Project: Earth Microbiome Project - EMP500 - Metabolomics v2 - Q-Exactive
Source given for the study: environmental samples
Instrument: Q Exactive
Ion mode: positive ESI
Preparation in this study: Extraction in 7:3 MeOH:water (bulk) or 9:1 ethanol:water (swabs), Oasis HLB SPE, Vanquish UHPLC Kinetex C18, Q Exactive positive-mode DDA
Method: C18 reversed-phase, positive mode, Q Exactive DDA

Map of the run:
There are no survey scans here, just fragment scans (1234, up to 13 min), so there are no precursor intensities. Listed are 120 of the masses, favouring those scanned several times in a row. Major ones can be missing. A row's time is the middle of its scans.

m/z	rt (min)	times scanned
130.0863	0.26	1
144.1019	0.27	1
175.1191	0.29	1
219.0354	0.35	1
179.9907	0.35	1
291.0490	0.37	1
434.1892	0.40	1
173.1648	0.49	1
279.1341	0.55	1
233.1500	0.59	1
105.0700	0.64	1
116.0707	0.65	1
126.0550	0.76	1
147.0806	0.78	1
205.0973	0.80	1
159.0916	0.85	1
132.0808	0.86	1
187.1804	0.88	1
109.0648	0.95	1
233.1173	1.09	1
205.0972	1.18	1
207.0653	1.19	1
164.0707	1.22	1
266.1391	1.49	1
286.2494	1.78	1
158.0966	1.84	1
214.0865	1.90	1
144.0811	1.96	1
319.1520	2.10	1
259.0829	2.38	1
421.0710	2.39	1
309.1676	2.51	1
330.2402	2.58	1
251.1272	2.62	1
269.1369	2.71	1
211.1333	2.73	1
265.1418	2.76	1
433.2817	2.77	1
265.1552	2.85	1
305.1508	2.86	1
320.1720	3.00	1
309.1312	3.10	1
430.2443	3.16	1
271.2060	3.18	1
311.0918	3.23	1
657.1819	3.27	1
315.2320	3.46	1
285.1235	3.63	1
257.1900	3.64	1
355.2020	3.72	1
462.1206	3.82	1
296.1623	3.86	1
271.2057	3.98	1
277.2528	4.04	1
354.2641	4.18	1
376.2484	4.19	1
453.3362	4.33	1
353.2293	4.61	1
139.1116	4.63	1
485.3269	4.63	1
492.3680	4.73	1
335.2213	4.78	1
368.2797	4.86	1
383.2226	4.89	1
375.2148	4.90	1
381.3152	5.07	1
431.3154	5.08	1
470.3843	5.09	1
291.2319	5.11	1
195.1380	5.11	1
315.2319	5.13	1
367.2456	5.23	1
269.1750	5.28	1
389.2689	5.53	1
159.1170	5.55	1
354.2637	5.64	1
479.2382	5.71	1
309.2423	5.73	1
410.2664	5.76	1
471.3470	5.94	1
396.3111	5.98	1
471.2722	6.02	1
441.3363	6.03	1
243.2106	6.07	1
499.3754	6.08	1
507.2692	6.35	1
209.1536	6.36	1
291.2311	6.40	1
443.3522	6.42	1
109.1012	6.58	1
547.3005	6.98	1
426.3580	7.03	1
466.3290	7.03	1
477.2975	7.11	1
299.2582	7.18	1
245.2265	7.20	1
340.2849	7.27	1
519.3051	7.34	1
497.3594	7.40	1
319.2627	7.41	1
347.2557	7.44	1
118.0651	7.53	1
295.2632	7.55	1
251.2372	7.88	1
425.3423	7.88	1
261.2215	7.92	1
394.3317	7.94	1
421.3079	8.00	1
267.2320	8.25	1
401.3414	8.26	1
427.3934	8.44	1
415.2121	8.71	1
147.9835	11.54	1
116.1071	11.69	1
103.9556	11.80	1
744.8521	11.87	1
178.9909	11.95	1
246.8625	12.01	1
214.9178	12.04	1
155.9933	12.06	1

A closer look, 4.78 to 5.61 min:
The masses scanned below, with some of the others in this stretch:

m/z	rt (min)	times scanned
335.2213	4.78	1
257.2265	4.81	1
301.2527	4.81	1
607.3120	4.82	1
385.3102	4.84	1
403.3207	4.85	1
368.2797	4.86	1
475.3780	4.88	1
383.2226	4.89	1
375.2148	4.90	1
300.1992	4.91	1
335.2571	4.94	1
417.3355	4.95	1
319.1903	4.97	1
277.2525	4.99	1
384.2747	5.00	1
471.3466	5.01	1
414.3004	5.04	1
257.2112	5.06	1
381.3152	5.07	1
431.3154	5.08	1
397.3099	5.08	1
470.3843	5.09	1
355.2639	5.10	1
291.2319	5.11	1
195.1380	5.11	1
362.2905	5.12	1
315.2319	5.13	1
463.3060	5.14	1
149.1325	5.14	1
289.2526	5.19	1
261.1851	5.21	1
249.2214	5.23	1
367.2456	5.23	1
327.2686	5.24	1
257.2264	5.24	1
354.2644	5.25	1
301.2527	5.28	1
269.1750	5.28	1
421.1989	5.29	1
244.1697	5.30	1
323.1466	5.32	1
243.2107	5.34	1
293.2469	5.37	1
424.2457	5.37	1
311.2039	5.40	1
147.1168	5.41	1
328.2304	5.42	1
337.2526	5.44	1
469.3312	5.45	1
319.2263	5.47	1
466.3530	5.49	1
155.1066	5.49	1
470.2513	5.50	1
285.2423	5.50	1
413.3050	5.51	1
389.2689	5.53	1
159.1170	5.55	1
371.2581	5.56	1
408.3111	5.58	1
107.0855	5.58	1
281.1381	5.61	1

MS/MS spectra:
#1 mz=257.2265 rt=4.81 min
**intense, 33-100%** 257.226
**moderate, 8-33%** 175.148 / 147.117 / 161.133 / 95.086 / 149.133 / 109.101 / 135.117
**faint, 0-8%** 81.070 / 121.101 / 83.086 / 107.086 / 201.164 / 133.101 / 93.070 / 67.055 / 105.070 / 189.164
The ion is C19H29+. Confidence 1.00.
Ranked candidates:
  0.12 Androstane-3,17-diol, CC12CCC3C(CCC4CC(O)CCC43C)C1CCC2O as [M+H-2H2O]+
  0.09 CC12CCCC1C1CC=C3CC(O)CCC3(C)C1CC2 as [M+H-H2O]+
  0.09 CC12CCCC=C1CCC1C2CCC2(C)C(O)CCC12 as [M+H-H2O]+
  0.70 not listed
Peaks:
  m/z 257.226 C19H29+ precursor
  m/z 201.164 C15H21+ (C4H8 lost)
  m/z 189.164 C14H21+ (C5H8 lost)
  m/z 175.148 C13H19+ (C6H10 lost)
  m/z 161.133 C12H17+ (C7H12 lost)
  m/z 149.133 C11H17+
  m/z 147.117 C11H15+
  m/z 109.101 C8H13+
  m/z 107.086 C8H11+
  m/z 105.070 C8H9+
  m/z 95.086 C7H11+
  m/z 93.070 C7H9+
  m/z 83.086 C6H11+
  m/z 81.070 C6H9+
  m/z 67.055 C5H7+

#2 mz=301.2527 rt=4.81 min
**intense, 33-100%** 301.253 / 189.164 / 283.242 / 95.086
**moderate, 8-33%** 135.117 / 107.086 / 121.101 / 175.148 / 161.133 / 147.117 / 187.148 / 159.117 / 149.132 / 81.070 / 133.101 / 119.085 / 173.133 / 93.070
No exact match. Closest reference: Androsterone, CC12CCC3C(CCC4CC(O)CCC43C)C1CCC2=O ([M+H-H2O]+ 273.2213), shifted by +28.0313 (+C2H4). That gives C21H33O+. The scaffold is a hypothesis.
Peaks:
  m/z 301.253 C21H33O+ precursor
  m/z 283.242 C21H31+ (H2O lost)
  m/z 189.164 C14H21+
  m/z 187.148 C14H19+
  m/z 175.148 C13H19+
  m/z 173.133 C13H17+
  m/z 161.133 C12H17+
  m/z 159.117 C12H15+
  m/z 149.132 C11H17+
  m/z 147.117 C11H15+
  m/z 119.085 C9H11+
  m/z 107.086 C8H11+
  m/z 95.086 C7H11+
  m/z 93.070 C7H9+
  m/z 81.070 C6H9+

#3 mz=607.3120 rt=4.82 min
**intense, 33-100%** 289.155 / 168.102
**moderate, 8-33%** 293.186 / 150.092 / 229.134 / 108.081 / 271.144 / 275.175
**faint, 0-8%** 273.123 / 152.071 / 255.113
Best ion formula, uncertain: C33H43N4O7+. Confidence 0.78.
Peaks:
  m/z 293.186 C16H25N2O3+
  m/z 289.155 C16H21N2O3+
  m/z 275.175 C16H23N2O2+
  m/z 273.123 C15H17N2O3+
  m/z 271.144 C16H19N2O2+
  m/z 229.134 C14H17N2O+
  m/z 168.102 C9H14NO2+
  m/z 152.071 C8H10NO2+
  m/z 150.092 C9H12NO+
  m/z 108.081 C7H10N+

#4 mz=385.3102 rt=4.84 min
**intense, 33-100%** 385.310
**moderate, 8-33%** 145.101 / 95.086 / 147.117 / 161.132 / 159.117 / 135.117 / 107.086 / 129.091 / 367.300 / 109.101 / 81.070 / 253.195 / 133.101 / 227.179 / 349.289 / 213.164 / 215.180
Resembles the [M+H-H2O]+ spectrum of 24-oxocholesterol (LMST01010133) (CC(C)C(=O)CCC(C)C1CCC2C3CC=C4CC(O)CCC4(C)C3CCC12C, m/z 383.3308); the precursor differs by +O -CH2. That gives C26H41O2+. The formula is firmer than the structure.
Peaks:
  m/z 385.310 C26H41O2+ precursor
  m/z 367.300 C26H39O+ (H2O lost)
  m/z 253.195 C19H25+
  m/z 215.180 C16H23+
  m/z 213.164 C16H21+
  m/z 161.132 C12H17+
  m/z 159.117 C12H15+
  m/z 147.117 C11H15+
  m/z 145.101 C11H13+
  m/z 129.091 C7H13O2+
  m/z 109.101 C8H13+
  m/z 107.086 C8H11+
  m/z 95.086 C7H11+
  m/z 81.070 C6H9+

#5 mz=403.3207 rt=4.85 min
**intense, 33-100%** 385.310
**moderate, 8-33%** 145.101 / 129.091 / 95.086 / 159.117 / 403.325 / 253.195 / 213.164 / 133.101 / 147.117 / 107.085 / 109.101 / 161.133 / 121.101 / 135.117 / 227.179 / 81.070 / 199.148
The ion is C26H43O3+. Confidence 1.00.
Peaks:
  m/z 403.325 C26H43O3+ precursor
  m/z 385.310 C26H41O2+ (H2O lost)
  m/z 227.179 C17H23+
  m/z 213.164 C16H21+
  m/z 199.148 C15H19+
  m/z 161.133 C12H17+
  m/z 159.117 C12H15+
  m/z 147.117 C11H15+
  m/z 145.101 C11H13+
  m/z 129.091 C7H13O2+
  m/z 109.101 C8H13+
  m/z 107.085 C8H11+
  m/z 95.086 C7H11+
  m/z 81.070 C6H9+

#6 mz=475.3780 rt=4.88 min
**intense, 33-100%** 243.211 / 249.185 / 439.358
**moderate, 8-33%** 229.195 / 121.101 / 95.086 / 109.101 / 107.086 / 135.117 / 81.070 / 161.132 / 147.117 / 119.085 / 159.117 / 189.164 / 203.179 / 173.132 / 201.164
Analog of 22-Hydoxy-2-hopen-1-one (CC(C)(O)C1CCC2(C)C1CCC1(C)C2CCC2C3(C)C(=O)C=CC(C)(C)C3CCC21C); mass difference +34.0055, +H2O2. Ion C30H51O4+, neutral C30H50O4. The formula is firmer than the structure.
Peaks:
  m/z 439.358 C30H47O2+ (2 H2O lost)
  m/z 249.185 C16H25O2+
  m/z 203.179 C15H23+
  m/z 201.164 C15H21+
  m/z 189.164 C14H21+
  m/z 173.132 C13H17+
  m/z 161.132 C12H17+
  m/z 159.117 C12H15+
  m/z 147.117 C11H15+
  m/z 119.085 C9H11+
  m/z 109.101 C8H13+
  m/z 107.086 C8H11+
  m/z 95.086 C7H11+
  m/z 81.070 C6H9+

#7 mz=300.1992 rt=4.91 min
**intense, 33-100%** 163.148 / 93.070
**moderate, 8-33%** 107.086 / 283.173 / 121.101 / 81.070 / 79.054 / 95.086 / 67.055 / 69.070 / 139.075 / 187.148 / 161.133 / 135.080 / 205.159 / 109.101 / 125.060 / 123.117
The ion is C16H30NO2S+. Confidence 0.93.
Peaks:
  m/z 283.173 C16H27O2S+ (NH3 lost)
  m/z 205.159 C14H21O+
  m/z 187.148 C14H19+
  m/z 163.148 C12H19+
  m/z 161.133 C12H17+
  m/z 139.075 C8H11O2+
  m/z 135.080 C9H11O+
  m/z 125.060 C7H9O2+
  m/z 123.117 C9H15+
  m/z 109.101 C8H13+
  m/z 107.086 C8H11+
  m/z 95.086 C7H11+
  m/z 93.070 C7H9+
  m/z 81.070 C6H9+
  m/z 79.054 C6H7+
  m/z 69.070 C5H9+
  m/z 67.055 C5H7+

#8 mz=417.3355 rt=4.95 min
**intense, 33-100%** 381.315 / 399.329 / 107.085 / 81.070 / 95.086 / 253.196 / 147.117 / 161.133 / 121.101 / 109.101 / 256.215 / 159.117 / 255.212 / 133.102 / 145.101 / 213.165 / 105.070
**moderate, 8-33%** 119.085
Likely formula C27H48O5 ([M+H-2H2O]+, ion C27H45O3+). Confidence 0.87. Class: Steroids and steroid derivatives.
Ranked candidates for C27H48O5 [M+H-2H2O]+:
  0.06 CC(CO)CC(O)CC(C)C1CCC2C3C(O)CC4CC(O)CCC4(C)C3CC(O)C12C
  0.05 Latimerol, CC(CCCC(CO)CO)C1CCC2C3C(O)CC4CC(O)CCC4(C)C3CC(O)C12C
  0.04 5beta-Bufol, CC(CCCC(C)(O)CO)C1CCC2C3C(O)CC4CC(O)CCC4(C)C3CC(O)C12C
  0.85 not listed
Peaks:
  m/z 381.315 C27H41O+ (2 H2O lost)
  m/z 255.212 C19H27+
  m/z 161.133 C12H17+
  m/z 159.117 C12H15+
  m/z 147.117 C11H15+
  m/z 145.101 C11H13+
  m/z 119.085 C9H11+
  m/z 109.101 C8H13+
  m/z 107.085 C8H11+
  m/z 105.070 C8H9+
  m/z 95.086 C7H11+
  m/z 81.070 C6H9+

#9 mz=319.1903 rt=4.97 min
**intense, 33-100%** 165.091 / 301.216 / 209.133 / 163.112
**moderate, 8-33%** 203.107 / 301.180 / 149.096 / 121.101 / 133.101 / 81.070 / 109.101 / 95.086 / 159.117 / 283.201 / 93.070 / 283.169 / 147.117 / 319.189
The ion is C19H27O4+. Confidence 0.98.
Ranked candidates for C19H26O4 [M+H]+:
  0.06 COC(=O)C1(C)CCCC2(C)c3cc(OC)c(O)cc3CCC12
  0.03 2-Methoxyestriol, COc1cc2c(cc1O)CCC1C2CCC2(C)C(O)C(O)CC12
  0.03 COc1cc2c(cc1CO)CCC1C(C)(C(=O)O)CCCC21C
  0.88 not listed
Peaks:
  m/z 319.189 C19H27O4+ precursor
  m/z 301.180 C19H25O3+ (H2O lost)
  m/z 283.169 C19H23O2+ (2 H2O lost)
  m/z 209.133 C16H17+
  m/z 203.107 C13H15O2+
  m/z 165.091 C10H13O2+
  m/z 163.112 C11H15O+
  m/z 159.117 C12H15+
  m/z 149.096 C10H13O+
  m/z 147.117 C11H15+
  m/z 109.101 C8H13+
  m/z 95.086 C7H11+
  m/z 93.070 C7H9+
  m/z 81.070 C6H9+

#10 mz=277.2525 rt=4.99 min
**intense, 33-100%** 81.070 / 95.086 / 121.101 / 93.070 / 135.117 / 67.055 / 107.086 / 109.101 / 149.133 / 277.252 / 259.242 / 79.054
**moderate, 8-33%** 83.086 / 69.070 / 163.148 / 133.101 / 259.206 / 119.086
The ion is C19H33O+. Confidence 1.00.
Peaks:
  m/z 277.252 C19H33O+ precursor
  m/z 259.242 C19H31+ (H2O lost)
  m/z 163.148 C12H19+
  m/z 149.133 C11H17+
  m/z 119.086 C9H11+
  m/z 109.101 C8H13+
  m/z 107.086 C8H11+
  m/z 95.086 C7H11+
  m/z 93.070 C7H9+
  m/z 83.086 C6H11+
  m/z 81.070 C6H9+
  m/z 79.054 C6H7+
  m/z 69.070 C5H9+
  m/z 67.055 C5H7+

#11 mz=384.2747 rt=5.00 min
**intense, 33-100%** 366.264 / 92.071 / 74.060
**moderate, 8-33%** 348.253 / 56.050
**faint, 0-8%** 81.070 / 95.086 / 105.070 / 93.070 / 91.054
The ion is C21H38NO5+. Confidence 0.98.
Peaks:
  m/z 366.264 C21H36NO4+ (H2O lost)
  m/z 348.253 C21H34NO3+ (2 H2O lost)
  m/z 95.086 C7H11+
  m/z 92.071 C3H10NO2+
  m/z 81.070 C6H9+
  m/z 74.060 C3H8NO+
  m/z 56.050 C3H6N+

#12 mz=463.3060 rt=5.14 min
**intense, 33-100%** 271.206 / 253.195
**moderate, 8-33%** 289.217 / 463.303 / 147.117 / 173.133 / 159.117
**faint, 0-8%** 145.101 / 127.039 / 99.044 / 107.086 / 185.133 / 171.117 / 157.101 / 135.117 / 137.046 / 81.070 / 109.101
The ion is C27H43O6+. Confidence 0.99.
Peaks:
  m/z 463.303 C27H43O6+ precursor
  m/z 289.217 C19H29O2+
  m/z 271.206 C19H27O+
  m/z 253.195 C19H25+
  m/z 185.133 C14H17+
  m/z 173.133 C13H17+
  m/z 171.117 C13H15+
  m/z 159.117 C12H15+
  m/z 147.117 C11H15+
  m/z 145.101 C11H13+
  m/z 127.039 C6H7O3+
  m/z 107.086 C8H11+
  m/z 99.044 C5H7O2+

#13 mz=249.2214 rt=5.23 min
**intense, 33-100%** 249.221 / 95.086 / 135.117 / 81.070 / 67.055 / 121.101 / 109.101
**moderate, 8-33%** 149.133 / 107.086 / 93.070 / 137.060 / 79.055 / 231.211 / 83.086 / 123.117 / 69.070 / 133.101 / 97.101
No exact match. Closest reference: FA 16:1 ([M+H-H2O]+ 237.2213), shifted by +12.0000 (+C). Ion formula C17H29O+. The formula is firmer than the structure.
Peaks:
  m/z 249.221 C17H29O+ precursor
  m/z 231.211 C17H27+ (H2O lost)
  m/z 149.133 C11H17+
  m/z 123.117 C9H15+
  m/z 109.101 C8H13+
  m/z 107.086 C8H11+
  m/z 97.101 C7H13+
  m/z 95.086 C7H11+
  m/z 93.070 C7H9+
  m/z 83.086 C6H11+
  m/z 81.070 C6H9+
  m/z 79.055 C6H7+
  m/z 69.070 C5H9+
  m/z 67.055 C5H7+

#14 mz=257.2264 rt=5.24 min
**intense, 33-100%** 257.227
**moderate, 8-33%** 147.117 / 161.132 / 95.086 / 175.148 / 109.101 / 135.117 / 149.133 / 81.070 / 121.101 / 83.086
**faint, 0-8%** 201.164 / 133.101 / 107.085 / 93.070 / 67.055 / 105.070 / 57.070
The ion is C19H29+. Confidence 1.00.
Ranked candidates:
  0.12 Androstane-3,17-diol, CC12CCC3C(CCC4CC(O)CCC43C)C1CCC2O as [M+H-2H2O]+
  0.09 CC12CCCC1C1CC=C3CC(O)CCC3(C)C1CC2 as [M+H-H2O]+
  0.09 CC12CCCC=C1CCC1C2CCC2(C)C(O)CCC12 as [M+H-H2O]+
  0.70 not listed
Peaks:
  m/z 257.227 C19H29+ precursor
  m/z 201.164 C15H21+ (C4H8 lost)
  m/z 175.148 C13H19+ (C6H10 lost)
  m/z 161.132 C12H17+ (C7H12 lost)
  m/z 149.133 C11H17+
  m/z 147.117 C11H15+
  m/z 109.101 C8H13+
  m/z 107.085 C8H11+
  m/z 105.070 C8H9+
  m/z 95.086 C7H11+
  m/z 93.070 C7H9+
  m/z 83.086 C6H11+
  m/z 81.070 C6H9+
  m/z 67.055 C5H7+
  m/z 57.070 C4H9+

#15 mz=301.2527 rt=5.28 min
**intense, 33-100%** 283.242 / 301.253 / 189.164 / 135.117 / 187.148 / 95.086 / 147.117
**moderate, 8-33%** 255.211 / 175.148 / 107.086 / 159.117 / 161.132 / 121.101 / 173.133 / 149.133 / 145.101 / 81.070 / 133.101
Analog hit: Androsterone | CC12CCC3C(CCC4CC(O)CCC43C)C1CCC2=O | [M+H-H2O]+ | delta +28.0313 | +C2H4. That gives C21H33O+. The scaffold is a hypothesis.
Peaks:
  m/z 301.253 C21H33O+ precursor
  m/z 283.242 C21H31+ (H2O lost)
  m/z 255.211 C19H27+ (C2H6O lost)
  m/z 189.164 C14H21+
  m/z 187.148 C14H19+
  m/z 175.148 C13H19+
  m/z 173.133 C13H17+
  m/z 161.132 C12H17+
  m/z 159.117 C12H15+
  m/z 149.133 C11H17+
  m/z 147.117 C11H15+
  m/z 145.101 C11H13+
  m/z 107.086 C8H11+
  m/z 95.086 C7H11+
  m/z 81.070 C6H9+

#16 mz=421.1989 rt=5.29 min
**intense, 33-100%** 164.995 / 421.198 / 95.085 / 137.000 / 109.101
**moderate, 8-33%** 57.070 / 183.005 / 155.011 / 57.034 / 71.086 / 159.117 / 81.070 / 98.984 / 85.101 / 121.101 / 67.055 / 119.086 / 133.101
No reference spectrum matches. Tentative formulas, best first: C19H34O8P+, score 0.35; C24H30NaO5+, score 0.12. Fragments with one fitting formula: 159.117 C12H15+, 119.086 C9H11+, 109.101 C8H13+, 95.085 C7H11+, 85.101 C6H13+, 81.070 C6H9+, 71.086 C5H11+, 67.055 C5H7+, 57.034 C3H5O+.

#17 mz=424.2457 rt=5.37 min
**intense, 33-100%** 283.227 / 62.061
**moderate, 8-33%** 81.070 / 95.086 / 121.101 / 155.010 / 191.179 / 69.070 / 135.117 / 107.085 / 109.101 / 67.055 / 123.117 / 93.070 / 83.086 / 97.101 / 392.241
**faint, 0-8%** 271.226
Fragments are those of a lysophosphatidylethanolamine. Mass fits LPE 14:1, C19H38NO7P, as [M+H]+.
Peaks:
  m/z 283.227 C17H31O3+
  m/z 271.226 C16H31O3+
  m/z 191.179 C14H23+
  m/z 155.010 C3H8O5P+
  m/z 123.117 C9H15+
  m/z 109.101 C8H13+
  m/z 107.085 C8H11+
  m/z 97.101 C7H13+
  m/z 95.086 C7H11+
  m/z 93.070 C7H9+
  m/z 83.086 C6H11+
  m/z 81.070 C6H9+
  m/z 69.070 C5H9+
  m/z 67.055 C5H7+
  m/z 62.061 C2H8NO+

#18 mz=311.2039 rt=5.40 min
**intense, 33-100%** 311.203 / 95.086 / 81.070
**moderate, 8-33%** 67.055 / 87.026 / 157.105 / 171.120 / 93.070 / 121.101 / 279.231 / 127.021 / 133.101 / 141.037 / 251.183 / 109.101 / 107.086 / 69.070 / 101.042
Precursor ion composition C18H31O2S+; no structure assigned.
Peaks:
  m/z 311.203 C18H31O2S+ precursor
  m/z 279.231 C18H31O2+ (S lost)
  m/z 251.183 C16H27S+ (C2H4O2 lost)
  m/z 171.120 C10H19S+
  m/z 157.105 C9H17S+
  m/z 141.037 C7H9OS+
  m/z 127.021 C6H7OS+
  m/z 109.101 C8H13+
  m/z 107.086 C8H11+
  m/z 101.042 C5H9S+
  m/z 95.086 C7H11+
  m/z 93.070 C7H9+
  m/z 87.026 C4H7S+
  m/z 81.070 C6H9+
  m/z 69.070 C5H9+
  m/z 67.055 C5H7+

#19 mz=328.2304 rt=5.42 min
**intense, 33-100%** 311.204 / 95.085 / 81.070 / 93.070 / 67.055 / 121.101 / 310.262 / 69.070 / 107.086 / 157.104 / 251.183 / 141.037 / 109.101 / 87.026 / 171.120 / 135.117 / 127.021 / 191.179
The ion is C18H34NO2S+. Confidence 0.94.
Peaks:
  m/z 311.204 C18H31O2S+ (NH3 lost)
  m/z 251.183 C16H27S+ (C2H7NO2 lost)
  m/z 191.179 C14H23+
  m/z 171.120 C10H19S+
  m/z 157.104 C9H17S+
  m/z 141.037 C7H9OS+
  m/z 127.021 C6H7OS+
  m/z 109.101 C8H13+
  m/z 107.086 C8H11+
  m/z 95.085 C7H11+
  m/z 93.070 C7H9+
  m/z 87.026 C4H7S+
  m/z 81.070 C6H9+
  m/z 69.070 C5H9+
  m/z 67.055 C5H7+

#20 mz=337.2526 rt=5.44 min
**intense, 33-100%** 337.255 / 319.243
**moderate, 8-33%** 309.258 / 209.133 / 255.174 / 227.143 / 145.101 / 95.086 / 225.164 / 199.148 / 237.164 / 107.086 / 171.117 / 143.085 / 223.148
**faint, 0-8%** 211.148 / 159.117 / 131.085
The ion is C24H33O+. Confidence 0.90.
Peaks:
  m/z 337.255 C24H33O+ precursor
  m/z 319.243 C24H31+ (H2O lost)
  m/z 309.258 C23H33+ (CO lost)
  m/z 255.174 C18H23O+ (C6H10 lost)
  m/z 237.164 C18H21+
  m/z 227.143 C16H19O+
  m/z 225.164 C17H21+
  m/z 223.148 C17H19+
  m/z 211.148 C16H19+
  m/z 209.133 C16H17+
  m/z 199.148 C15H19+
  m/z 171.117 C13H15+
  m/z 159.117 C12H15+
  m/z 145.101 C11H13+
  m/z 143.085 C11H11+
  m/z 131.085 C10H11+
  m/z 107.086 C8H11+
  m/z 95.086 C7H11+

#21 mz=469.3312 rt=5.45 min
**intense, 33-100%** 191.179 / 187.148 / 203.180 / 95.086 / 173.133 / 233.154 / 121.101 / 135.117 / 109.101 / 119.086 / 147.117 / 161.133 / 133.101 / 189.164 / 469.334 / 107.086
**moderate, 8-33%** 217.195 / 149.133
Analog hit: 3-O-acetyl-11-hydroxy-beta-boswellic acid | CC(=O)OC1CCC2(C)C(CCC3(C)C2C(O)C=C2C4C(C)C(C)CCC4(C)CCC23C)C1(C)C(=O)O | [M+H-H2O]+ | delta -28.0313 | -C2H4. Ion formula C30H45O4+. The scaffold is a hypothesis.
Peaks:
  m/z 469.334 C30H45O4+ precursor
  m/z 233.154 C15H21O2+
  m/z 217.195 C16H25+
  m/z 203.180 C15H23+
  m/z 191.179 C14H23+
  m/z 189.164 C14H21+
  m/z 187.148 C14H19+
  m/z 173.133 C13H17+
  m/z 161.133 C12H17+
  m/z 149.133 C11H17+
  m/z 147.117 C11H15+
  m/z 119.086 C9H11+
  m/z 109.101 C8H13+
  m/z 107.086 C8H11+
  m/z 95.086 C7H11+

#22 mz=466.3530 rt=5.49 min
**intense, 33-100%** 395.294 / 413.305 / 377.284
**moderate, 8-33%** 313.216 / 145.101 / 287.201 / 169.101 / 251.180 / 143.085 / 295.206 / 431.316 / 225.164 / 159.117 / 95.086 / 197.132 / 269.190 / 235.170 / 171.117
Likely formula C27H44O5 ([M+NH4]+, ion C27H48NO5+). Confidence 0.96.
Ranked candidates for C27H44O5 [M+NH4]+:
  0.15 3alpha,12alpha-Dihydroxy-7-oxo-5beta-cholestan-26-oic acid, CC(CCCC(C)C1CCC2C3C(=O)CC4CC(O)CCC4(C)C3CC(O)C12C)C(=O)O
  0.04 CC1(C)CCC(C(C)(O)C2CCC3(O)C4=CCC5CC(O)C(O)CC5(C)C4CCC23C)O1
  0.81 not listed
Peaks:
  m/z 431.316 C27H43O4+ (H2O + NH3 lost)
  m/z 413.305 C27H41O3+ (2 H2O + NH3 lost)
  m/z 395.294 C27H39O2+
  m/z 377.284 C27H37O+
  m/z 251.180 C19H23+
  m/z 235.170 C15H23O2+
  m/z 225.164 C17H21+
  m/z 197.132 C15H17+
  m/z 171.117 C13H15+
  m/z 169.101 C13H13+
  m/z 159.117 C12H15+
  m/z 145.101 C11H13+
  m/z 143.085 C11H11+
  m/z 95.086 C7H11+

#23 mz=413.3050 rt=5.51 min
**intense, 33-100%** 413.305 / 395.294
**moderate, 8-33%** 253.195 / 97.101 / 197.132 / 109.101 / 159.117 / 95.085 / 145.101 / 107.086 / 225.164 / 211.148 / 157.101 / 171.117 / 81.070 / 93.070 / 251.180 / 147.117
Comes out with scan 22, and together they fit one molecule, C27H44O5, as [M+NH4]+ there and [M+H-2H2O]+ here. So this ion is probably C27H41O3+.
Peaks:
  m/z 413.305 C27H41O3+ precursor
  m/z 395.294 C27H39O2+ (H2O lost)
  m/z 253.195 C19H25+
  m/z 251.180 C19H23+
  m/z 225.164 C17H21+
  m/z 211.148 C16H19+
  m/z 197.132 C15H17+
  m/z 171.117 C13H15+
  m/z 159.117 C12H15+
  m/z 157.101 C12H13+
  m/z 147.117 C11H15+
  m/z 145.101 C11H13+
  m/z 109.101 C8H13+
  m/z 107.086 C8H11+
  m/z 95.085 C7H11+
  m/z 93.070 C7H9+

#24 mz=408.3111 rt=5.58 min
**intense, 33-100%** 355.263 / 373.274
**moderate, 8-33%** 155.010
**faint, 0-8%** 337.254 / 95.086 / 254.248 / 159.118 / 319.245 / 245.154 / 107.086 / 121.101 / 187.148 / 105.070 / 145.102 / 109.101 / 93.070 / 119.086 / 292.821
The ion is C24H42NO4+. Confidence 1.00.
Ranked candidates for C24H38O4 [M+NH4]+:
  0.37 Apocholic acid, CC(CCC(=O)O)C1CCC2=C3CCC4CC(O)CCC4(C)C3CC(O)C21C
  0.07 7alpha-hydroxy-3-oxo-5beta-cholan-24-oate, CC(CCC(=O)O)C1CCC2C3C(O)CC4CC(=O)CCC4(C)C3CCC12C
  0.56 not listed
Peaks:
  m/z 373.274 C24H37O3+ (H2O + NH3 lost)
  m/z 355.263 C24H35O2+ (2 H2O + NH3 lost)
  m/z 337.254 C24H33O+
  m/z 254.248 C16H32NO+
  m/z 187.148 C14H19+
  m/z 159.118 C12H15+
  m/z 145.102 C11H13+
  m/z 119.086 C9H11+
  m/z 109.101 C8H13+
  m/z 107.086 C8H11+
  m/z 105.070 C8H9+
  m/z 95.086 C7H11+
  m/z 93.070 C7H9+

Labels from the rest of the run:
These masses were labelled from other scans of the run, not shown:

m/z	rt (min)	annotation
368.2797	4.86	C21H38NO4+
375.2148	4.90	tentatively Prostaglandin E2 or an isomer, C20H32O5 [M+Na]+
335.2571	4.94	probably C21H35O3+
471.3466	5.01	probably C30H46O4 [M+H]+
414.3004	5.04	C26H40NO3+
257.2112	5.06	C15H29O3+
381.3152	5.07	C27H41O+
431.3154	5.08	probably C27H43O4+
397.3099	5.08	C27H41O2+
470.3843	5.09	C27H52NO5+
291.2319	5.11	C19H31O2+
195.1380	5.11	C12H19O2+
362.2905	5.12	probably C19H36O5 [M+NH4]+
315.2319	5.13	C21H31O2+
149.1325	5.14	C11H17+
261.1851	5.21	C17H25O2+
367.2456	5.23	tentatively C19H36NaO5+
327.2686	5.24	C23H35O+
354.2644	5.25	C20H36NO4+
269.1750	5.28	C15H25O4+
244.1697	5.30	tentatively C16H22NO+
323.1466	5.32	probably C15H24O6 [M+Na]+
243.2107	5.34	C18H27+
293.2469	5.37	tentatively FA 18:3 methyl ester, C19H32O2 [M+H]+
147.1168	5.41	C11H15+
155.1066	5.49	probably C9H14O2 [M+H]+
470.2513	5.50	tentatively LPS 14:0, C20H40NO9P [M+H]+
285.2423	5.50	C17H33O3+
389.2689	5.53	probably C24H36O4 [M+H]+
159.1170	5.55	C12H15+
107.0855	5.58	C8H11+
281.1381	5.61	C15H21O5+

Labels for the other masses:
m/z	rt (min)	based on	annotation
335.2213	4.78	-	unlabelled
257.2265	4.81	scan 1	C19H29+
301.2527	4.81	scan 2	C21H33O+
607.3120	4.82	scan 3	tentatively C33H43N4O7+
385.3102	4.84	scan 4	C26H41O2+
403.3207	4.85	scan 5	C26H43O3+
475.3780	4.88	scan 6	C30H51O4+
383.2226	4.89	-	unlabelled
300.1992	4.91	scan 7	C16H30NO2S+
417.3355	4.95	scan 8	probably C27H48O5 [M+H-2H2O]+
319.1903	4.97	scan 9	C19H27O4+
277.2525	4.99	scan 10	C19H33O+
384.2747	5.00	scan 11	C21H38NO5+
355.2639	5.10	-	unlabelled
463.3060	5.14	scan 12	C27H43O6+
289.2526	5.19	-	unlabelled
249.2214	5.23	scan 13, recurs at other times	C17H29O+ (perhaps background, or a peak's tail)
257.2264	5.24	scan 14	C19H29+
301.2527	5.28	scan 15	C21H33O+
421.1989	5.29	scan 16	unlabelled
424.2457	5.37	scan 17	LPE 14:1, C19H38NO7P [M+H]+
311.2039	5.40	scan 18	C18H31O2S+
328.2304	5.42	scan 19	C18H34NO2S+
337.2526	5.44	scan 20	C24H33O+
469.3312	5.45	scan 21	C30H45O4+
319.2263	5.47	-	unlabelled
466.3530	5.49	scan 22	probably C27H44O5 [M+NH4]+
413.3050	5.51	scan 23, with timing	probably [M+H-2H2O]+ of the molecule that gives 466.3530 (C27H44O5)
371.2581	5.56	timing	probably [M+H-H2O]+ of the molecule that gives 389.2689 (C24H36O4)
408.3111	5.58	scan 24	C24H42NO4+

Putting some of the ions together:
- At 5.49 min, 2 masses probably come from one molecule, C27H44O5: 466.3530 [M+NH4]+ and 413.3050 [M+H-2H2O]+.
- At 5.53 min, 2 masses probably come from one molecule, C24H36O4: 389.2689 [M+H]+ and 371.2581 [M+H-H2O]+.